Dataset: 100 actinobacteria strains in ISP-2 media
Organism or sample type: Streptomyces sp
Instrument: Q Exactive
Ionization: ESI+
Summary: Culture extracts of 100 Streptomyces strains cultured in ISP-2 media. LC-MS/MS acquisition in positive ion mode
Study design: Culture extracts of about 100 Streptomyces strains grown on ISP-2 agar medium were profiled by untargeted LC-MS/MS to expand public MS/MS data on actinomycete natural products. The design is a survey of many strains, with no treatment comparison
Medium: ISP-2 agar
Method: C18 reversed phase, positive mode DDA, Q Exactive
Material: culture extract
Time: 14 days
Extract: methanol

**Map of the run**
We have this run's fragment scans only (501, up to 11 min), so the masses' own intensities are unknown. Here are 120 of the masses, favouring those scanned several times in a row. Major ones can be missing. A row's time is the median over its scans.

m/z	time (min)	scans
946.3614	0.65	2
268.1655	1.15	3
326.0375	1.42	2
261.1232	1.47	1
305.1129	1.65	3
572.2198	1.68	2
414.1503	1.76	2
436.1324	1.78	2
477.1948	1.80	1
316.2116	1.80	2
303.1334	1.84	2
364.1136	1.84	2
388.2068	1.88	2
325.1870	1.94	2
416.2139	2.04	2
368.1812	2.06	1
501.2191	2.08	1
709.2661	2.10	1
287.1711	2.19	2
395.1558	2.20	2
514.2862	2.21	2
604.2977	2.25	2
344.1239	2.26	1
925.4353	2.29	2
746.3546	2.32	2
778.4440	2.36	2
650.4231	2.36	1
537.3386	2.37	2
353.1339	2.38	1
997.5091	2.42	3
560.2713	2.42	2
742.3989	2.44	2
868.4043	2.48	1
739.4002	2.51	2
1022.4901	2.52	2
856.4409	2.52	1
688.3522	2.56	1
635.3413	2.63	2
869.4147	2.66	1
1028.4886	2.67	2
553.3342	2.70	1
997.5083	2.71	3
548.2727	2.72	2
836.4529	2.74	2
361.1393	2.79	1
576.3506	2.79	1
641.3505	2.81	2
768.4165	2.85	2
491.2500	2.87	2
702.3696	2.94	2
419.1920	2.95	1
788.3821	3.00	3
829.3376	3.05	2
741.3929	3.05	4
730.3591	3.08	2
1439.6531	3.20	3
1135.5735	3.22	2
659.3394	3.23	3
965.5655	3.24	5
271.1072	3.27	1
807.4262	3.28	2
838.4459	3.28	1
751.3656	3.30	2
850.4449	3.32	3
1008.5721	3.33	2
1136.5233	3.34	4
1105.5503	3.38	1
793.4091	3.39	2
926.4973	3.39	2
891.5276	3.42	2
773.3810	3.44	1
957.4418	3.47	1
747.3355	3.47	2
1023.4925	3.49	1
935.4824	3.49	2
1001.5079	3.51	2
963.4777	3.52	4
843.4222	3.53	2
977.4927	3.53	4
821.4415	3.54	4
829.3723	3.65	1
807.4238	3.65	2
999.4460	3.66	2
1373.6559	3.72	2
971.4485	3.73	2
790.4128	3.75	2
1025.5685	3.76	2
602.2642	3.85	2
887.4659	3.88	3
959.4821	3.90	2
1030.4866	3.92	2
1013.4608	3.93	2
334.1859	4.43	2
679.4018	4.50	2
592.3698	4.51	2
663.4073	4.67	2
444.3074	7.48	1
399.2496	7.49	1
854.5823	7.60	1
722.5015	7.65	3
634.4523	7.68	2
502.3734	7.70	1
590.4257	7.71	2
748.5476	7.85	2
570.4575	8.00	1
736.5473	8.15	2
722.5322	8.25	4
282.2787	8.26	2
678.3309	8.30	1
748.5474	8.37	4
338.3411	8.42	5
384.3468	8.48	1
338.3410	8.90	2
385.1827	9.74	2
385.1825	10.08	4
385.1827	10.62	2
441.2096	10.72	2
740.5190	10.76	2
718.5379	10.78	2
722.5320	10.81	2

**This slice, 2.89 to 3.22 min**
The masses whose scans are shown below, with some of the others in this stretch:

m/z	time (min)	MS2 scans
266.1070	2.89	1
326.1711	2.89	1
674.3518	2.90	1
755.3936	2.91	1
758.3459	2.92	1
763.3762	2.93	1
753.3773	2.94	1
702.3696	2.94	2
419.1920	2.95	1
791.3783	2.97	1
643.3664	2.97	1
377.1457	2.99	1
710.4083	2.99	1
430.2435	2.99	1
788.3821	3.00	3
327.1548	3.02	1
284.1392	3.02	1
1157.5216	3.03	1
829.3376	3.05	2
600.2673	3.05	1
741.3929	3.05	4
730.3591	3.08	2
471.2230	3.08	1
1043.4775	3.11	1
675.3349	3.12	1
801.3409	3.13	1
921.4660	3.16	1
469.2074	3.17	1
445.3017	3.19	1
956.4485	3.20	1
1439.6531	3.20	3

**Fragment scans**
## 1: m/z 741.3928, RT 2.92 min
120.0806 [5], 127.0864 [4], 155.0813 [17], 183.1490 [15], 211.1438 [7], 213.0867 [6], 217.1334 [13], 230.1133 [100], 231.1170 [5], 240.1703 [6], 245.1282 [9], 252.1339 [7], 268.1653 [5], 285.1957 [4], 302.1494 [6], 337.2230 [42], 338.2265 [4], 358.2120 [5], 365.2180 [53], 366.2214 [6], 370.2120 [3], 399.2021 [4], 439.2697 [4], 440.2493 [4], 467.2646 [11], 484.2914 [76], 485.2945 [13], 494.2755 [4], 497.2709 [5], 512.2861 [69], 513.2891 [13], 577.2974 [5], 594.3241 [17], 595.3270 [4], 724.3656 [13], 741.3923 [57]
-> [M+H]+ of C36H52N8O9; a weak lead is CCC(C)C(NC(=O)C1CCCN1C(=O)CNC(=O)C1CCCN1C(=O)C(N)Cc1ccccc1)C(=O)N1CCCC1C(=O)NC(CC(N)=O)C(=O)O or something close to it.
Fragment ions:
  120.0806: C8H10N+
  155.0813: C7H11N2O2+
  183.1490: C10H19N2O+
  211.1438: C11H19N2O2+
  213.0867: C9H13N2O4+
  217.1334: C13H17N2O+
  230.1133: C9H16N3O4+
  240.1703: C12H22N3O2+
  245.1282: C14H17N2O2+
  252.1339: C12H18N3O3+
  268.1653: C13H22N3O3+
  285.1957: C18H25N2O+
  302.1494: C16H20N3O3+
  358.2120: C20H28N3O3+
  577.2974: C27H41N6O8+
  594.3241: C27H44N7O8+
  724.3656: C36H50N7O9+ (loss of NH3)
  741.3923: C36H53N8O9+ precursor

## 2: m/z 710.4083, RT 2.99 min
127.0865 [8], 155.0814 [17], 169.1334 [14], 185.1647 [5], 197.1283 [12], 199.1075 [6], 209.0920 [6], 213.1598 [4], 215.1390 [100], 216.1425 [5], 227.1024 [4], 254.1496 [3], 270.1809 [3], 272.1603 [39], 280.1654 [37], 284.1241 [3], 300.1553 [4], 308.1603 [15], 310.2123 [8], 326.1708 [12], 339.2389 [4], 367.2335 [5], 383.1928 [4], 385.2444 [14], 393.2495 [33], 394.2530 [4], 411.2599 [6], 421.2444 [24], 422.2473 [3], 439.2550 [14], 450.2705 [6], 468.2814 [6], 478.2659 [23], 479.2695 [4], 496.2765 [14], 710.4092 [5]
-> [M+H]+ of C33H55N7O10; a weak lead is CC(C)CC(NC(=O)C(NC(=O)C1CCCN1C(=O)C(N)CCC(=O)O)C(C)C)C(=O)NCC(=O)N1CCCC1C(=O)NC(C(=O)O)C(C)C or something close to it. Likely class: Polypeptides.
Fragment ions:
  127.0865: C6H11N2O+
  155.0814: C7H11N2O2+
  169.1334: C9H17N2O+
  185.1647: C10H21N2O+
  197.1283: C10H17N2O2+
  199.1075: C9H15N2O3+
  209.0920: C10H13N2O3+
  215.1390: C10H19N2O3+
  227.1024: C10H15N2O4+
  272.1603: C12H22N3O4+
  280.1654: C14H22N3O3+
  310.2123: C16H28N3O3+
  496.2765: C23H38N5O7+
  710.4092: C33H56N7O10+ precursor

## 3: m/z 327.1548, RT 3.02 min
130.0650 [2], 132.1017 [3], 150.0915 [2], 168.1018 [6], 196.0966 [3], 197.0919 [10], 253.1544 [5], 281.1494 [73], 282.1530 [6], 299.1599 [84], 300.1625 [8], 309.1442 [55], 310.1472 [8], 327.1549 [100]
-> The ion is C15H23N2O6+.
Fragment ions:
  168.1018: C9H14NO2+
  197.0919: C9H13N2O3+
  253.1544: C13H21N2O3+ (loss of C2H2O3)
  281.1494: C14H21N2O4+ (loss of CH2O2)
  299.1599: C14H23N2O5+ (loss of CO)
  309.1442: C15H21N2O5+ (loss of H2O)
  327.1549: C15H23N2O6+ precursor

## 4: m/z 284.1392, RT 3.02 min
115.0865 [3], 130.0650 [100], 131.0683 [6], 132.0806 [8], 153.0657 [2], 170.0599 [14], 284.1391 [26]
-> Level 2: cyclo(L-Trp-L-Pro) | C16H17N3O2 | [M+H]+ | O=C1NC(Cc2c[nH]c3ccccc23)C(=O)N2CCCC12. Compound class: Organic acids and derivatives / Carboxylic acids and derivatives.
Fragment ions:
  115.0865: C5H11N2O+
  130.0650: C9H8N+ indolylmethyl (quinolinium)
  132.0806: C9H10N+ (*Cc1c[nH]c2ccccc12)
  153.0657: C7H9N2O2+ (*C1NC(=O)C2CCCN2C1=O)
  170.0599: C11H8NO+
  284.1391: C16H18N3O2+ precursor

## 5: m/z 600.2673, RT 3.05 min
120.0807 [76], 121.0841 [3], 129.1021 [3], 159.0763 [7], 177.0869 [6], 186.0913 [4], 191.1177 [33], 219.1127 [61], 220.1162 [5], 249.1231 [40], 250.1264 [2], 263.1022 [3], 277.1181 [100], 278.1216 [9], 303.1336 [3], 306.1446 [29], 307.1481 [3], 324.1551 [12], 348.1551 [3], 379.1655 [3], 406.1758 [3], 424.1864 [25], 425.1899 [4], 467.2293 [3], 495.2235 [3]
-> Ion C29H38N5O9+, likely [M+H]+ of C29H37N5O9; structure open. Likely class: Carboxylic acids and derivatives.
Fragment ions:
  120.0807: C8H10N+
  159.0763: C6H11N2O3+
  177.0869: C6H13N2O4+
  186.0913: C12H12NO+
  191.1177: C11H15N2O+
  219.1127: C12H15N2O2+
  249.1231: C13H17N2O3+
  277.1181: C14H17N2O4+
  306.1446: C15H20N3O4+
  324.1551: C15H22N3O5+
  424.1864: C23H26N3O5+
Chance of each structure for C29H37N5O9 [M+H]+:
  CC(NC(=O)C(Cc1ccccc1)NC(=O)C(CCC(=O)O)NC(=O)C(N)Cc1ccccc1)C(=O)NC(CO)C(=O)O (in silico) 16%
  not listed 84%

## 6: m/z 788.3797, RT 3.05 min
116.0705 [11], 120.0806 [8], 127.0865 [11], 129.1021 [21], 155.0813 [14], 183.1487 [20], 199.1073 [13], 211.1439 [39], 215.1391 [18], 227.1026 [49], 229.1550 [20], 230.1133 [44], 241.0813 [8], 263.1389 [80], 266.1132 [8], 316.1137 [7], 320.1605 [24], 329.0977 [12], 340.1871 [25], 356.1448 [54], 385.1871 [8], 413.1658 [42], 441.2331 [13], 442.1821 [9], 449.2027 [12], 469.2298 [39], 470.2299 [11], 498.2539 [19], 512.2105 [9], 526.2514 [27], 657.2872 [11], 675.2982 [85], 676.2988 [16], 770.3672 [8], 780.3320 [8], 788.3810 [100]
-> Ion C37H54N7O12+, likely [M+H]+ of C37H53N7O12; structure open.
Fragment ions:
  116.0705: C5H10NO2+
  120.0806: C8H10N+
  127.0865: C6H11N2O+
  129.1021: C6H13N2O+
  155.0813: C7H11N2O2+
  183.1487: C10H19N2O+
  199.1073: C9H15N2O3+
  211.1439: C11H19N2O2+
  215.1391: C10H19N2O3+
  227.1026: C10H15N2O4+
  229.1550: C11H21N2O3+
  230.1133: C9H16N3O4+
  241.0813: C10H13N2O5+
  263.1389: C14H19N2O3+
  266.1132: C12H16N3O4+
  526.2514: C23H36N5O9+
  675.2982: C31H43N6O11+
  788.3810: C37H54N7O12+ precursor
Chance of each structure for C37H53N7O12 [M+H]+:
  CCC(C)C(N)C(=O)N1CCCC1C(=O)NC(CCC(=O)O)C(=O)NC(CCC(=O)O)C(=O)NCC(=O)N1CCCC1C(=O)NC(Cc1ccccc1)C(=O)O (in silico) 13%
  not listed 87%

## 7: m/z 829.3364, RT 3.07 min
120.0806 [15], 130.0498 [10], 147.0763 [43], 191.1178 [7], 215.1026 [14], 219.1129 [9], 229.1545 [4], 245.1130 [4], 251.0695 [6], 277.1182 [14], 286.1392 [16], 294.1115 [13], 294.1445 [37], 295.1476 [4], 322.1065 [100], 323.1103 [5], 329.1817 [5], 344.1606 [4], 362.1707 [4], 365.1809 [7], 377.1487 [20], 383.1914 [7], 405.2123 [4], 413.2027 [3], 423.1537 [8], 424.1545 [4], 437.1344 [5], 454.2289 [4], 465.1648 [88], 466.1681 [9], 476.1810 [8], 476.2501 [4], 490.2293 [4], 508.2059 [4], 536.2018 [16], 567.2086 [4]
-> Small ions: 147.0763 C5H11N2O3+, 130.0498 C5H8NO3+, 120.0806 C8H10N+.

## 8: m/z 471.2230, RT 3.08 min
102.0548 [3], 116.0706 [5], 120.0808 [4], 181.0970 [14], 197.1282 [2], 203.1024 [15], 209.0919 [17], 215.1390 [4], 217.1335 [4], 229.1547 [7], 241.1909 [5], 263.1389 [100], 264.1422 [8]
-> Ion formula probably C24H31N4O6+.
Fragment ions:
  116.0706: C5H10NO2+
  181.0970: C9H13N2O2+
  203.1024: C8H15N2O4+
  209.0919: C10H13N2O3+
  215.1390: C10H19N2O3+
  229.1547: C11H21N2O3+
  241.1909: C13H25N2O2+
  263.1389: C14H19N2O3+

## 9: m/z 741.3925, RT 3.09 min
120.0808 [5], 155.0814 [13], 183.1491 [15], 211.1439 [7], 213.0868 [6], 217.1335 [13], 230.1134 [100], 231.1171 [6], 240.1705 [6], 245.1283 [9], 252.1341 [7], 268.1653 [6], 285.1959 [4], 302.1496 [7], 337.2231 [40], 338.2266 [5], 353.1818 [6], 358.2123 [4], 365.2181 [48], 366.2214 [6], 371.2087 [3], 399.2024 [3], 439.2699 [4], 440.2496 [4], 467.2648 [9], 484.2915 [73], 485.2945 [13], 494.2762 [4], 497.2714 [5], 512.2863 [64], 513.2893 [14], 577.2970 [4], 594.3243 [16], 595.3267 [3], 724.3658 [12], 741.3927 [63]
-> [M+H]+ of C36H52N8O9; a weak lead is CCC(C)C(NC(=O)C1CCCN1C(=O)CNC(=O)C1CCCN1C(=O)C(N)Cc1ccccc1)C(=O)N1CCCC1C(=O)NC(CC(N)=O)C(=O)O or something close to it.
Fragment ions:
  120.0808: C8H10N+
  155.0814: C7H11N2O2+
  183.1491: C10H19N2O+
  211.1439: C11H19N2O2+
  213.0868: C9H13N2O4+
  217.1335: C13H17N2O+
  230.1134: C9H16N3O4+
  240.1705: C12H22N3O2+
  245.1283: C14H17N2O2+
  252.1341: C12H18N3O3+
  268.1653: C13H22N3O3+
  302.1496: C16H20N3O3+
  358.2123: C20H28N3O3+
  577.2970: C27H41N6O8+
  594.3243: C27H44N7O8+
  724.3658: C36H50N7O9+ (loss of NH3)
  741.3927: C36H53N8O9+ precursor

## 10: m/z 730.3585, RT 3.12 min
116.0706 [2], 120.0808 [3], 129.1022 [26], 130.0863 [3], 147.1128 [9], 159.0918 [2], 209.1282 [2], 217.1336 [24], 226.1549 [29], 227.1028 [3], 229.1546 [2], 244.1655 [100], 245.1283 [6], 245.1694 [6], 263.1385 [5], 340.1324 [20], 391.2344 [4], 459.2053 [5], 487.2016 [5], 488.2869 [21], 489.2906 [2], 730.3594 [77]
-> Ion C35H52N7O8S+, likely [M+H]+ of C35H51N7O8S; structure open.
Fragment ions:
  129.1022: C6H13N2O+
  147.1128: C6H15N2O2+
  217.1336: C13H17N2O+
  226.1549: C11H20N3O2+
  244.1655: C11H22N3O3+
  245.1283: C14H17N2O2+
  263.1385: C14H19N2O3+
  487.2016: C24H31N4O5S+
  730.3594: C35H52N7O8S+ precursor
Chance of each structure for C35H51N7O8S [M+H]+:
  CSCCC(NC(=O)C1CCC(=O)N1)C(=O)N1CCCC1C(=O)NC(Cc1ccccc1)C(=O)N1CCCC1C(=O)NC(CCCCN)C(=O)O (in silico) 23%
  not listed 77%

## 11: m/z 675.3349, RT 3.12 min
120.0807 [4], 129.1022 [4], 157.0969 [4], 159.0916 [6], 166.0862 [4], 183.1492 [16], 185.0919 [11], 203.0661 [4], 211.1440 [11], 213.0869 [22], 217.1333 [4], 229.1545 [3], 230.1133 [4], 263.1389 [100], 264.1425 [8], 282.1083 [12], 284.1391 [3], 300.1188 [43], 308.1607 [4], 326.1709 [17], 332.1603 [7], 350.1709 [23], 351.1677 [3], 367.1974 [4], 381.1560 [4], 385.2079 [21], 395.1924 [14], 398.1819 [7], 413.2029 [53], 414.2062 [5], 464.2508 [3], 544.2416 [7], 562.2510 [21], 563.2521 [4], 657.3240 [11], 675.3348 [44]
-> Ion C32H47N6O10+, likely [M+H]+ of C32H46N6O10; structure open. Likely class: Peptidomimetics.
Fragment ions:
  120.0807: C8H10N+
  129.1022: C6H13N2O+
  159.0916: C10H11N2+
  166.0862: C9H12NO2+
  183.1492: C10H19N2O+
  185.0919: C8H13N2O3+
  203.0661: C7H11N2O5+
  211.1440: C11H19N2O2+
  213.0869: C9H13N2O4+
  230.1133: C9H16N3O4+
  263.1389: C14H19N2O3+
  282.1083: C12H16N3O5+
  300.1188: C12H18N3O6+
  308.1607: C15H22N3O4+
  326.1709: C15H24N3O5+
  332.1603: C17H22N3O4+
  350.1709: C17H24N3O5+
  413.2029: C18H29N4O7+
  562.2510: C26H36N5O9+
  657.3240: C32H45N6O9+ (loss of H2O)
  675.3348: C32H47N6O10+ precursor

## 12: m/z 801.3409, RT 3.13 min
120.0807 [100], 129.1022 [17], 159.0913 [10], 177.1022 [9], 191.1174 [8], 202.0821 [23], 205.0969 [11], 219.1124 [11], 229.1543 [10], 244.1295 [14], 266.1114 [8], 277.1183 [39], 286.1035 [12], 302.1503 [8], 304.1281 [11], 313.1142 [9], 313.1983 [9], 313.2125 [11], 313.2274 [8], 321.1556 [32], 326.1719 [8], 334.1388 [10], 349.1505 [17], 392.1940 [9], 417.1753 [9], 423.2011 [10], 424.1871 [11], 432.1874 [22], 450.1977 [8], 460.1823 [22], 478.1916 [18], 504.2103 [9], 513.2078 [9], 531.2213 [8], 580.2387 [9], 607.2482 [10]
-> Small ions: 159.0913 C10H11N2+, 120.0807 C8H10N+. Possible markers: 120.0807 (phenylalanine immonium).

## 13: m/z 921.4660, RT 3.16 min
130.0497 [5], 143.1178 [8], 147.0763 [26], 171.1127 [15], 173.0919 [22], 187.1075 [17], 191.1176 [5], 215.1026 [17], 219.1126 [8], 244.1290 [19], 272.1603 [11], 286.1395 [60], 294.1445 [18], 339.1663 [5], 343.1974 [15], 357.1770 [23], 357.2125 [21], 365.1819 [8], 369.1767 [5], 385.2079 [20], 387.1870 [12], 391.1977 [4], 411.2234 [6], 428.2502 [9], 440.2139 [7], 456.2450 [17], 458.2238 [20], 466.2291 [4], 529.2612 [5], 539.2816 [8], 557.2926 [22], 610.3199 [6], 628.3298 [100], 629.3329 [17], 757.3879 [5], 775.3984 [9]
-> Small ions: 173.0919 C7H13N2O3+, 147.0763 C5H11N2O3+.

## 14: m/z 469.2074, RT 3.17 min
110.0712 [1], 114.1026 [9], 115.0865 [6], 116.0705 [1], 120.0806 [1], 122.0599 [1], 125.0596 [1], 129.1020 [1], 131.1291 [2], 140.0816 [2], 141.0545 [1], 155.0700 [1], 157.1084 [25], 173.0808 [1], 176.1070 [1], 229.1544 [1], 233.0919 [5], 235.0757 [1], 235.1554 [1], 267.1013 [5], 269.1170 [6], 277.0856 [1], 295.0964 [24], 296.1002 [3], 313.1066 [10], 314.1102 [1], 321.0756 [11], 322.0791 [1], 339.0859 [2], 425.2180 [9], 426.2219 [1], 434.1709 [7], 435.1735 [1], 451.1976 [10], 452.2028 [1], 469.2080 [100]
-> Ion C24H29N4O6+, likely [M+H]+ of C24H28N4O6; structure open.
Fragment ions:
  114.1026: C5H12N3+
  115.0865: C5H11N2O+
  120.0806: C8H10N+
  122.0599: C7H8NO+
  131.1291: C5H15N4+
  140.0816: C6H10N3O+
  141.0545: C7H9O3+
  157.1084: C6H13N4O+
  173.0808: C8H13O4+
  229.1544: C11H21N2O3+
  233.0919: C12H13N2O3+
  235.0757: C16H11O2+
  235.1554: C12H19N4O+
  267.1013: C17H15O3+
  269.1170: C17H17O3+
  277.0856: C18H13O3+
  295.0964: C18H15O4+
  313.1066: C18H17O5+
  321.0756: C19H13O5+
  339.0859: C19H15O6+
  425.2180: C23H29N4O4+ (loss of CO2)
  434.1709: C24H24N3O5+ (loss of H2O + NH3)
  451.1976: C24H27N4O5+ (loss of H2O)
  469.2080: C24H29N4O6+ precursor

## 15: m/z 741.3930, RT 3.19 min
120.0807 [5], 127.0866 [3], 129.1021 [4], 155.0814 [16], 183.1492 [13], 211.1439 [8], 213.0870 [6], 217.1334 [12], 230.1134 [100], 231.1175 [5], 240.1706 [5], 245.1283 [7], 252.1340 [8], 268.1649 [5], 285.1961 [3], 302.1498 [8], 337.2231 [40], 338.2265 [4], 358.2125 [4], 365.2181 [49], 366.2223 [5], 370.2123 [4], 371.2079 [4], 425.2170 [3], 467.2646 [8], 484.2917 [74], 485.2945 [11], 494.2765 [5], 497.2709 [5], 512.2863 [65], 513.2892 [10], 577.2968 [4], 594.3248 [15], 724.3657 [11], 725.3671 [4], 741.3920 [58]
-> [M+H]+ of C36H52N8O9; a weak lead is CCC(C)C(NC(=O)C1CCCN1C(=O)CNC(=O)C1CCCN1C(=O)C(N)Cc1ccccc1)C(=O)N1CCCC1C(=O)NC(CC(N)=O)C(=O)O or something close to it.
Fragment ions:
  120.0807: C8H10N+
  129.1021: C6H13N2O+
  155.0814: C7H11N2O2+
  183.1492: C10H19N2O+
  211.1439: C11H19N2O2+
  213.0870: C9H13N2O4+
  217.1334: C13H17N2O+
  230.1134: C9H16N3O4+
  240.1706: C12H22N3O2+
  245.1283: C14H17N2O2+
  252.1340: C12H18N3O3+
  268.1649: C13H22N3O3+
  302.1498: C16H20N3O3+
  358.2125: C20H28N3O3+
  370.2123: C21H28N3O3+
  577.2968: C27H41N6O8+
  594.3248: C27H44N7O8+
  724.3657: C36H50N7O9+ (loss of NH3)
  741.3920: C36H53N8O9+ precursor

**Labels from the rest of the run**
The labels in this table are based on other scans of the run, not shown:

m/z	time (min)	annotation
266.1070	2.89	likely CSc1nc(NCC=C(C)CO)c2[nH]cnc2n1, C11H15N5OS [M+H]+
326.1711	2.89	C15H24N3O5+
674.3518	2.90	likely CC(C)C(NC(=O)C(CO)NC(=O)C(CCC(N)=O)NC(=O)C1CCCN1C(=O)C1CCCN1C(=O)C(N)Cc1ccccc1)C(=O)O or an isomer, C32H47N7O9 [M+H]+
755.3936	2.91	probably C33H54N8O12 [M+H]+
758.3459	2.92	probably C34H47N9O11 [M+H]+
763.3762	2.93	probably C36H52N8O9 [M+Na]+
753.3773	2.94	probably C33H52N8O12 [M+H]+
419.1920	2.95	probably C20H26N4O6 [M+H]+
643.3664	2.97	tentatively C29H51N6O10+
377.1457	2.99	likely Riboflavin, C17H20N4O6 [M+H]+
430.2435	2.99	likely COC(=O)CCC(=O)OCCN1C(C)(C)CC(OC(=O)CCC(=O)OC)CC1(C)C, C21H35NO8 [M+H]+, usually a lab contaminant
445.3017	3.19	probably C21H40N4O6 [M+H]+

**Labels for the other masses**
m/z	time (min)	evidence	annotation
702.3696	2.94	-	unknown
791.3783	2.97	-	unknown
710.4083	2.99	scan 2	tentatively CC(C)CC(NC(=O)C(NC(=O)C1CCCN1C(=O)C(N)CCC(=O)O)C(C)C)C(=O)NCC(=O)N1CCCC1C(=O)NC(C(=O)O)C(C)C or an isomer, C33H55N7O10 [M+H]+
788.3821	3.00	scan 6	probably C37H53N7O12 [M+H]+
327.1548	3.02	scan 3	C15H23N2O6+
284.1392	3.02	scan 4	putatively cyclo(L-Trp-L-Pro), C16H17N3O2 [M+H]+
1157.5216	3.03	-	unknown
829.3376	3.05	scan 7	unknown
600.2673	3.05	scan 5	probably C29H37N5O9 [M+H]+
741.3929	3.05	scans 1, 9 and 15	tentatively CCC(C)C(NC(=O)C1CCCN1C(=O)CNC(=O)C1CCCN1C(=O)C(N)Cc1ccccc1)C(=O)N1CCCC1C(=O)NC(CC(N)=O)C(=O)O or an isomer, C36H52N8O9 [M+H]+
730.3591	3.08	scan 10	probably C35H51N7O8S [M+H]+
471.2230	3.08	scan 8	tentatively C24H31N4O6+
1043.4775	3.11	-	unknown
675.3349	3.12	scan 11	probably C32H46N6O10 [M+H]+
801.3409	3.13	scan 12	unknown
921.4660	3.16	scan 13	unknown
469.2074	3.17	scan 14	probably C24H28N4O6 [M+H]+
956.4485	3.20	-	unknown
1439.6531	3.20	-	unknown